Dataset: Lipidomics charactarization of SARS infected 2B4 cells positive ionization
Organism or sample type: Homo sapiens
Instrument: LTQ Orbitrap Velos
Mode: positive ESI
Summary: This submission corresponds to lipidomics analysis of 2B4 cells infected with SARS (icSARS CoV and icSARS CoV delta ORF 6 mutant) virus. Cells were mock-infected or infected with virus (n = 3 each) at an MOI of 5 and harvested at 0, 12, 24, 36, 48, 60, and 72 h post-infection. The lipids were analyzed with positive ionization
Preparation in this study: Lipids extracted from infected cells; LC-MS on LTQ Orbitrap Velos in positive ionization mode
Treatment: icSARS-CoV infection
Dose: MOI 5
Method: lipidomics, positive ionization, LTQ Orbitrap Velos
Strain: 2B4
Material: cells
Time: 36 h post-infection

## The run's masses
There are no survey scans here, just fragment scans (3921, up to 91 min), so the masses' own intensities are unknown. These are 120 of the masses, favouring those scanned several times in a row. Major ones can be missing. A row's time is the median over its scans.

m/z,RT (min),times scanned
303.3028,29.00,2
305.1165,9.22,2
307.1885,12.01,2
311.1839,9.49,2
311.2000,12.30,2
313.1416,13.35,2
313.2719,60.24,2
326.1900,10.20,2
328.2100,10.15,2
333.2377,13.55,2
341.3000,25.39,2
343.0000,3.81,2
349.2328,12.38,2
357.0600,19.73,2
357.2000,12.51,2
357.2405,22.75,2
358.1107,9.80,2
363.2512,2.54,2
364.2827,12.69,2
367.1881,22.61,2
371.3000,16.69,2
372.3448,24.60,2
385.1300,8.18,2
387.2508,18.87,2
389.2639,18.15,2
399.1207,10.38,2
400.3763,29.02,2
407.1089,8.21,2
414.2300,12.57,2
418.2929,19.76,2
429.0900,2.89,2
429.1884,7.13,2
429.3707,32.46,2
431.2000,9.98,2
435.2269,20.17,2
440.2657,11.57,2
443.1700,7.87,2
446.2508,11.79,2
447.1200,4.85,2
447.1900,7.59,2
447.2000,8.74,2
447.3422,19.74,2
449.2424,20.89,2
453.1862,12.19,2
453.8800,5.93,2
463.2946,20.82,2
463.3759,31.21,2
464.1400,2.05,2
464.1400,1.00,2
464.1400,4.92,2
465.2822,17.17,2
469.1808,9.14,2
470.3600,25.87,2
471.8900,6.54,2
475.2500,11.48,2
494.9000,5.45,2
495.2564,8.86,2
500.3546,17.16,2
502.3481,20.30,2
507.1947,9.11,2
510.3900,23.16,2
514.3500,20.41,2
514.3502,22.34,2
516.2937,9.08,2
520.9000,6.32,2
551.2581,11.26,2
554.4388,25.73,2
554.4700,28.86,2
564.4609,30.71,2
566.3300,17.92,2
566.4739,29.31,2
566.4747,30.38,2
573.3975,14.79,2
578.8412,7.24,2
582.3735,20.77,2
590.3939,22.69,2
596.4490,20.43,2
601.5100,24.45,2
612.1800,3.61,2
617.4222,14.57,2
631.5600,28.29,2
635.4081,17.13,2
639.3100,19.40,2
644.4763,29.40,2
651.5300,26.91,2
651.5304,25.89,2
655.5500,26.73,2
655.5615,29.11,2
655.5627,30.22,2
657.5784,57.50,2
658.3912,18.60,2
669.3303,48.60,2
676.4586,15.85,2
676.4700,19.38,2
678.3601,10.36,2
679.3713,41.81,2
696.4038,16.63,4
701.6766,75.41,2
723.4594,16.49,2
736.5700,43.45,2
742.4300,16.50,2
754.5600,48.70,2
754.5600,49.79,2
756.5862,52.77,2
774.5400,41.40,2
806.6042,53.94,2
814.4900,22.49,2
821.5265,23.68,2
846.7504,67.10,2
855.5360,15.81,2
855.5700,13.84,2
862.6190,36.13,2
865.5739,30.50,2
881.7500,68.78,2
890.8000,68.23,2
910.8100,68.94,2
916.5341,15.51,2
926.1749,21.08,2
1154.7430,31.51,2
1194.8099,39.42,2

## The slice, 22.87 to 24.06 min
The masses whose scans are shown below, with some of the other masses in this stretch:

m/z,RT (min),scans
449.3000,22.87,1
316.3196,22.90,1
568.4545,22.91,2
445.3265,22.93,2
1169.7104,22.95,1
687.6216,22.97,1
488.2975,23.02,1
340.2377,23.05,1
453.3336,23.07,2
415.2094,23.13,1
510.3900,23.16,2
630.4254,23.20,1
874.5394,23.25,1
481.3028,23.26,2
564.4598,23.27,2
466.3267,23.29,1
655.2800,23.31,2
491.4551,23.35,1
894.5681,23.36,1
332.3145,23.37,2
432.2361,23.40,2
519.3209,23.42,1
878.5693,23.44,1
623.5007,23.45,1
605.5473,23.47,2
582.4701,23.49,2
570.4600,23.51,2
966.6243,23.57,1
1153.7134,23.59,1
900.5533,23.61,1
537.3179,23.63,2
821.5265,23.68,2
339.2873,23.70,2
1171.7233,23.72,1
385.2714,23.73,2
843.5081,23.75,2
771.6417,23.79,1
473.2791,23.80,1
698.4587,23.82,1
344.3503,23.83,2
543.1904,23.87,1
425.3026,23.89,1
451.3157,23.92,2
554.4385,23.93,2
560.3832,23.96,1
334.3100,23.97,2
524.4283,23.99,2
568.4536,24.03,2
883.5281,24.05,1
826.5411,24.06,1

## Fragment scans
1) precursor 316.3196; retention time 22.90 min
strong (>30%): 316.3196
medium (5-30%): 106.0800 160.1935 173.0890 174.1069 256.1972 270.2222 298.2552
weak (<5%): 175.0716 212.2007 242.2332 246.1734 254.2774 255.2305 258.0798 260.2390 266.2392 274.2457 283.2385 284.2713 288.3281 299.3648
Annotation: Best ion formula, uncertain: C19H42NO2+.

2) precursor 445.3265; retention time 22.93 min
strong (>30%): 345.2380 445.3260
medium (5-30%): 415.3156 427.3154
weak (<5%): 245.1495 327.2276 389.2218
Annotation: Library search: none. Candidate ion formulas, none certain: C26H46NaO4+ 0.23; C23H45N2O6+ 0.23. Neutral losses: CH2O to 415.3156.

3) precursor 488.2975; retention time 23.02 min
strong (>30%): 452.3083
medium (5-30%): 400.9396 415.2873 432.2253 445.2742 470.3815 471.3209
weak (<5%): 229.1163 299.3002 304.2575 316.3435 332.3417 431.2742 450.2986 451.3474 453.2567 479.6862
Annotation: Best ion formula, uncertain: C28H42NO6+. This scan alone may not settle the call. Much of the strong signal is not assigned to this ion.

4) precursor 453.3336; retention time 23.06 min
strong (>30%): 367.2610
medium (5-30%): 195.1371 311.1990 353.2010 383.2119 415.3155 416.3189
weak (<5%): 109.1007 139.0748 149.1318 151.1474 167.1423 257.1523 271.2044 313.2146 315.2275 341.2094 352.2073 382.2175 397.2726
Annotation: Best ion formula, uncertain: C30H45O3+.
Peak formulas, by exact mass:
151.1474 = C11H19+
195.1371 = C12H19O2+
311.1990 = C21H27O2+
367.2610 = C25H35O2+

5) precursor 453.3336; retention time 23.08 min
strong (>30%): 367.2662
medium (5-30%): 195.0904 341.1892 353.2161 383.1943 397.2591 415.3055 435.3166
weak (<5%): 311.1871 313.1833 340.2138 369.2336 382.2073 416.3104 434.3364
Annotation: Best ion formula, uncertain: C30H45O3+. This scan alone may not settle the call.

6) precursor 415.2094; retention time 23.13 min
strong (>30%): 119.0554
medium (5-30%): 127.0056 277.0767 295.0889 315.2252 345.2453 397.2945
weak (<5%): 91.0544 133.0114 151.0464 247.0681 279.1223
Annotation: Best ion formula, uncertain: C24H31O6+. This scan alone may not settle the call.

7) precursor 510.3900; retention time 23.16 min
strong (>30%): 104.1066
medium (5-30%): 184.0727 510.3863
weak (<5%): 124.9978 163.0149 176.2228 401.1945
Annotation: Probably LPC O-18:0, C26H56NO6P, as [M+H]+.
Peak formulas, by exact mass:
104.1066 = C5H14NO+
184.0727 = C5H15NO4P+
510.3863 = C26H57NO6P+ precursor

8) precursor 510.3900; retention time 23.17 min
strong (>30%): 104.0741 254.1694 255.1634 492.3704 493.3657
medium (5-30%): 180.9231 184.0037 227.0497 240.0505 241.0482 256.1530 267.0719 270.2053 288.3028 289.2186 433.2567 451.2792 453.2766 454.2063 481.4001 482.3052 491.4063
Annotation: Best ion formula, uncertain: C26H57NO6P+.

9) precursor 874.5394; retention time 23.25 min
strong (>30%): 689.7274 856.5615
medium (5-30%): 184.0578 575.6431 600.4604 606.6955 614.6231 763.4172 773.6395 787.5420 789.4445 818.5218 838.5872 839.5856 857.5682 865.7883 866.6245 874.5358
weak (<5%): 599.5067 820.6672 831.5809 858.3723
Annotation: Best ion formula, uncertain: C45H81NO13P+. Another ion of the same compound would help confirm this. Much of the strong signal is not assigned to this ion.

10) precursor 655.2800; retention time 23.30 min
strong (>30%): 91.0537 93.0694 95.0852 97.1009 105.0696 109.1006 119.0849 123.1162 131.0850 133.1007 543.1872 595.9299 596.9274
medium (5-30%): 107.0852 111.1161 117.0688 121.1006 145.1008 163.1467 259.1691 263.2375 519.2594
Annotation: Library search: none. Candidate ion formulas, none certain: C28H47O17+ 0.21. Fragments with one fitting formula: 163.1467 C12H19+, 145.1008 C11H13+, 133.1007 C10H13+, 131.0850 C10H11+, 123.1162 C9H15+, 121.1006 C9H13+, 119.0849 C9H11+, 117.0688 C9H9+, 111.1161 C8H15+, 109.1006 C8H13+, 107.0852 C8H11+, 105.0696 C8H9+, 97.1009 C7H13+, 95.0852 C7H11+, 93.0694 C7H9+, 91.0537 C7H7+. Possible markers: 91.0537 (benzyl or tropylium).

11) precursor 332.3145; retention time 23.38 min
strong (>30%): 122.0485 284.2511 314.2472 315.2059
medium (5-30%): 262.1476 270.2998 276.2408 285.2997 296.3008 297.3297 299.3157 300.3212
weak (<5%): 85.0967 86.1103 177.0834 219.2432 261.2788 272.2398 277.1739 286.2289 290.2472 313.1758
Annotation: Best ion formula, uncertain: C19H42NO3+. This scan alone may not settle the call. Much of the strong signal is not assigned to this ion.

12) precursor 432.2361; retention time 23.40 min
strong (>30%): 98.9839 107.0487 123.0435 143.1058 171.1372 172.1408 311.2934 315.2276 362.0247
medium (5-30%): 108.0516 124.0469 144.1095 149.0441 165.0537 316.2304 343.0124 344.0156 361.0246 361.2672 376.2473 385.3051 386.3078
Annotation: Best ion formula, uncertain: C24H34NO6+. Another ion of the same compound would help confirm this. Much of the strong signal is not assigned to this ion.

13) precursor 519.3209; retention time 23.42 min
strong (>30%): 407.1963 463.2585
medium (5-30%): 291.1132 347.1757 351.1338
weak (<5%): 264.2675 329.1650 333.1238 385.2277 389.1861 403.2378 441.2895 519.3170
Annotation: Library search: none. Candidate ion formulas, none certain: C30H48O5P+ 0.47. Neutral losses: C4H8 to 463.2585.

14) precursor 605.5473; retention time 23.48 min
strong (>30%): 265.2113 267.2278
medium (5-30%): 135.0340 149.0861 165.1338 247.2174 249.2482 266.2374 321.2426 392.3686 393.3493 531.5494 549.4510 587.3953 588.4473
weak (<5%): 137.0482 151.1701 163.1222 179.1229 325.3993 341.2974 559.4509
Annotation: Best ion formula, uncertain: C39H73O4+.

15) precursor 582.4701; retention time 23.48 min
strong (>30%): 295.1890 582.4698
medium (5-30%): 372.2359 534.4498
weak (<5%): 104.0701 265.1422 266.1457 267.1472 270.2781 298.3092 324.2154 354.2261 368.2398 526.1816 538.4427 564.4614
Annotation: Best ion formula, uncertain: C34H64NO6+. This scan alone may not settle the call.
Peak formulas, by exact mass:
104.0701 = C4H10NO2+
295.1890 = C17H27O4+
324.2154 = C18H30NO4+
354.2261 = C19H32NO5+
372.2359 = C19H34NO6+
534.4498 = C33H60NO4+
582.4698 = C34H64NO6+ precursor

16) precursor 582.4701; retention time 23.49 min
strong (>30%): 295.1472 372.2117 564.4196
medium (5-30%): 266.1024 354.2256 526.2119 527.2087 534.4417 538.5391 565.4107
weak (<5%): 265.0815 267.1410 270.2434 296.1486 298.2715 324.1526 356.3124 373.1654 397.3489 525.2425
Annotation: Best ion formula, uncertain: C34H64NO6+.

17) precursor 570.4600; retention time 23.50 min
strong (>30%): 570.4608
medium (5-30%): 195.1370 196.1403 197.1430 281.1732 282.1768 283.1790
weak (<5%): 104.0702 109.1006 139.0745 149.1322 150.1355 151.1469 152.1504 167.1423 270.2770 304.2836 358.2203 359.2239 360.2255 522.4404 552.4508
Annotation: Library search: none. No formula scored well. Fragments with one fitting formula: 167.1423 C11H19O+, 151.1469 C11H19+, 109.1006 C8H13+, 104.0702 C4H10NO2+.

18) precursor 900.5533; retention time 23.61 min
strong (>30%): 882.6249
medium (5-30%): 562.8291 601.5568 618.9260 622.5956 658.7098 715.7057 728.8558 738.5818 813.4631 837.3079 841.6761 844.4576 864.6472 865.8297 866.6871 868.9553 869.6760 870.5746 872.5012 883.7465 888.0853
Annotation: Best ion formula, uncertain: C47H83NO13P+. Another ion of the same compound would help confirm this.

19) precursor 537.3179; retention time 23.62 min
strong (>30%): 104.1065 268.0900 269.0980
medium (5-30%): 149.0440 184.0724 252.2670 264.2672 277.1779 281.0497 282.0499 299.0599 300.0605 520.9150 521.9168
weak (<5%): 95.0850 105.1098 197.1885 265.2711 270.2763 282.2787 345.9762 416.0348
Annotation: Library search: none. No formula scored well. Fragments with one fitting formula: 149.0440 C5H9O5+, 104.1065 C5H14NO+. Possible markers: 104.1065 (choline).

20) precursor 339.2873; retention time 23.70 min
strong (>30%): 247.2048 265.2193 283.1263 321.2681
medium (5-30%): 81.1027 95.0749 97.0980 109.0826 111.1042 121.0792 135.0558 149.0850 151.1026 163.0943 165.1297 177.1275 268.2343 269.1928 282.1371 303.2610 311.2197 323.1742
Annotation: Ion formula C21H39O3+; adduct and structure open. This scan alone may not settle the call. Much of the strong signal is not assigned to this ion.

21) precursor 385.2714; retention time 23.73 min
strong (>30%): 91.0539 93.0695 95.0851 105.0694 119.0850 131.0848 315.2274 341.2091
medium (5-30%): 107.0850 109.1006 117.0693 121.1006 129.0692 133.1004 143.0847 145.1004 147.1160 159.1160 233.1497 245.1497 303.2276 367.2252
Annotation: Ion formula C25H37O3+; adduct and structure open.
Peak formulas, by exact mass:
91.0539 = C7H7+
93.0695 = C7H9+
95.0851 = C7H11+
105.0694 = C8H9+
107.0850 = C8H11+
109.1006 = C8H13+
117.0693 = C9H9+
119.0850 = C9H11+
121.1006 = C9H13+
129.0692 = C10H9+
131.0848 = C10H11+
133.1004 = C10H13+
143.0847 = C11H11+
145.1004 = C11H13+
147.1160 = C11H15+
159.1160 = C12H15+
341.2091 = C22H29O3+

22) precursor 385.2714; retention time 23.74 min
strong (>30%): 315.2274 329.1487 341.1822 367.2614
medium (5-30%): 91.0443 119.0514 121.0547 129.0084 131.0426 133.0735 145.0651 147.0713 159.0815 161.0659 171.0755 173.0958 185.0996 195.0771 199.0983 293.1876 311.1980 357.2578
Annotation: Best ion formula, uncertain: C25H37O3+. Much of the strong signal is not assigned to this ion.

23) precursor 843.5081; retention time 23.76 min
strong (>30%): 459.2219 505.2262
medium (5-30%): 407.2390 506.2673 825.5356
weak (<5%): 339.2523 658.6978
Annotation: Best ion formula, uncertain: C46H77NaO10P+. This scan alone may not settle the call. Much of the strong signal is not assigned to this ion.

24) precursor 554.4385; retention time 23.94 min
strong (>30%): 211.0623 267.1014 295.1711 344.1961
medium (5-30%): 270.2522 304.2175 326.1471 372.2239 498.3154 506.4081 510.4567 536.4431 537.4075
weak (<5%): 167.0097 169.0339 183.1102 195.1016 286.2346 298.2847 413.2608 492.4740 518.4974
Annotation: Best ion formula, uncertain: C32H60NO6+. This scan alone may not settle the call.

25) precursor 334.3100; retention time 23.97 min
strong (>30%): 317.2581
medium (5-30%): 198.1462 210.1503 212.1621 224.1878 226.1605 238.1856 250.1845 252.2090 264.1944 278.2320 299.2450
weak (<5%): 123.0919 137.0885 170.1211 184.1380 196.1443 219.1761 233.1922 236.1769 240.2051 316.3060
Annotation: Ion formula C22H40NO+; adduct and structure open. This scan alone may not settle the call. Much of the strong signal is not assigned to this ion.

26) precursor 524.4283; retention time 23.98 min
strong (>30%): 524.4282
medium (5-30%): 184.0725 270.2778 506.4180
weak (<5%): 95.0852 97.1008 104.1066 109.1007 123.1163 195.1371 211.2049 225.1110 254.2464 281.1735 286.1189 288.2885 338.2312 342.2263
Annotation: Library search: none. No formula scored well. Neutral losses: H2O to 506.4180. Fragments with one fitting formula: 123.1163 C9H15+, 109.1007 C8H13+, 104.1066 C5H14NO+, 97.1008 C7H13+, 95.0852 C7H11+. Possible markers: 104.1066 (choline).

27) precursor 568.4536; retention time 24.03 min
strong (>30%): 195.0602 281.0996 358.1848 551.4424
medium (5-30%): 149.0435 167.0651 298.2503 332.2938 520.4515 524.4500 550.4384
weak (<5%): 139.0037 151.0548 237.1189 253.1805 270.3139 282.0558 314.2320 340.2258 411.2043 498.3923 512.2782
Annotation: Ion formula C33H62NO6+; adduct and structure open. This scan alone may not settle the call.

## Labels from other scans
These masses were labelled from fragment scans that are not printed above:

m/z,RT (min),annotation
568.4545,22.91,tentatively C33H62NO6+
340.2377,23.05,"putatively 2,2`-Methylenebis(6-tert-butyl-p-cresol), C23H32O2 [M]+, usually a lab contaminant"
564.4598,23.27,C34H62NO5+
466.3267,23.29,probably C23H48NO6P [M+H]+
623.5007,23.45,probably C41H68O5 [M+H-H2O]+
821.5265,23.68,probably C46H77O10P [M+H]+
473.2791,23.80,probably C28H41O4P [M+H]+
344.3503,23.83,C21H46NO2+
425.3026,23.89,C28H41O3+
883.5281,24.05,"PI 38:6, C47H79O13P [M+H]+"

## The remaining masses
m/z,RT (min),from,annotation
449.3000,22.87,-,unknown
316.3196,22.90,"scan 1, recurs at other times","tentatively C19H42NO2+ (perhaps background, or a peak's tail)"
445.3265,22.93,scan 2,unknown
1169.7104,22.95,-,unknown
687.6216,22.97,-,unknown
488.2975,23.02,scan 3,tentatively C28H42NO6+ (the spectrum may be mixed)
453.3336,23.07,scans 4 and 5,tentatively C30H45O3+
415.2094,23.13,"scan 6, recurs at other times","tentatively C24H31O6+ (perhaps background, or a peak's tail)"
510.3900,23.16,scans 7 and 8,"likely LPC O-18:0, C26H56NO6P [M+H]+"
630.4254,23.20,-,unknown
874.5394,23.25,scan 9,tentatively C45H81NO13P+ (the spectrum may be mixed)
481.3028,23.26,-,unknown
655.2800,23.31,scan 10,unknown
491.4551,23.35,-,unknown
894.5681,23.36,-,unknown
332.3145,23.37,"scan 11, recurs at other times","tentatively C19H42NO3+ (the spectrum may be mixed) (perhaps background, or a peak's tail)"
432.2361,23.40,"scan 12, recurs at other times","tentatively C24H34NO6+ (the spectrum may be mixed) (perhaps background, or a peak's tail)"
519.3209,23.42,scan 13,unknown
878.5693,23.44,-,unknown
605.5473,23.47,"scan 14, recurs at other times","tentatively C39H73O4+ (perhaps background, or a peak's tail)"
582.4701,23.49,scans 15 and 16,tentatively C34H64NO6+
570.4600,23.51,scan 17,unknown
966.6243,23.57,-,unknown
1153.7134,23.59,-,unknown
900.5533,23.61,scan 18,tentatively C47H83NO13P+
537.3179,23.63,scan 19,unknown
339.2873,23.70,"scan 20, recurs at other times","probably C21H39O3+ (the spectrum may be mixed) (perhaps background, or a peak's tail)"
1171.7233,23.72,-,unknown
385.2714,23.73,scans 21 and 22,C25H37O3+
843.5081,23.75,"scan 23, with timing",probably [M+Na]+ of the molecule that gives 821.5265 (C46H77O10P)
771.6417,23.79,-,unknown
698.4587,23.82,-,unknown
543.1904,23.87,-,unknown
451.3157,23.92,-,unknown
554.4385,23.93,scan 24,tentatively C32H60NO6+
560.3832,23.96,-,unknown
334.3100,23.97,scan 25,probably C22H40NO+ (the spectrum may be mixed)
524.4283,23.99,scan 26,unknown
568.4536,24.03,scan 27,probably C33H62NO6+
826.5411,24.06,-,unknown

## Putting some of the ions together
- At 23.68 min, 2 masses probably come from one molecule, C46H77O10P: 821.5265 [M+H]+ and 843.5081 [M+Na]+.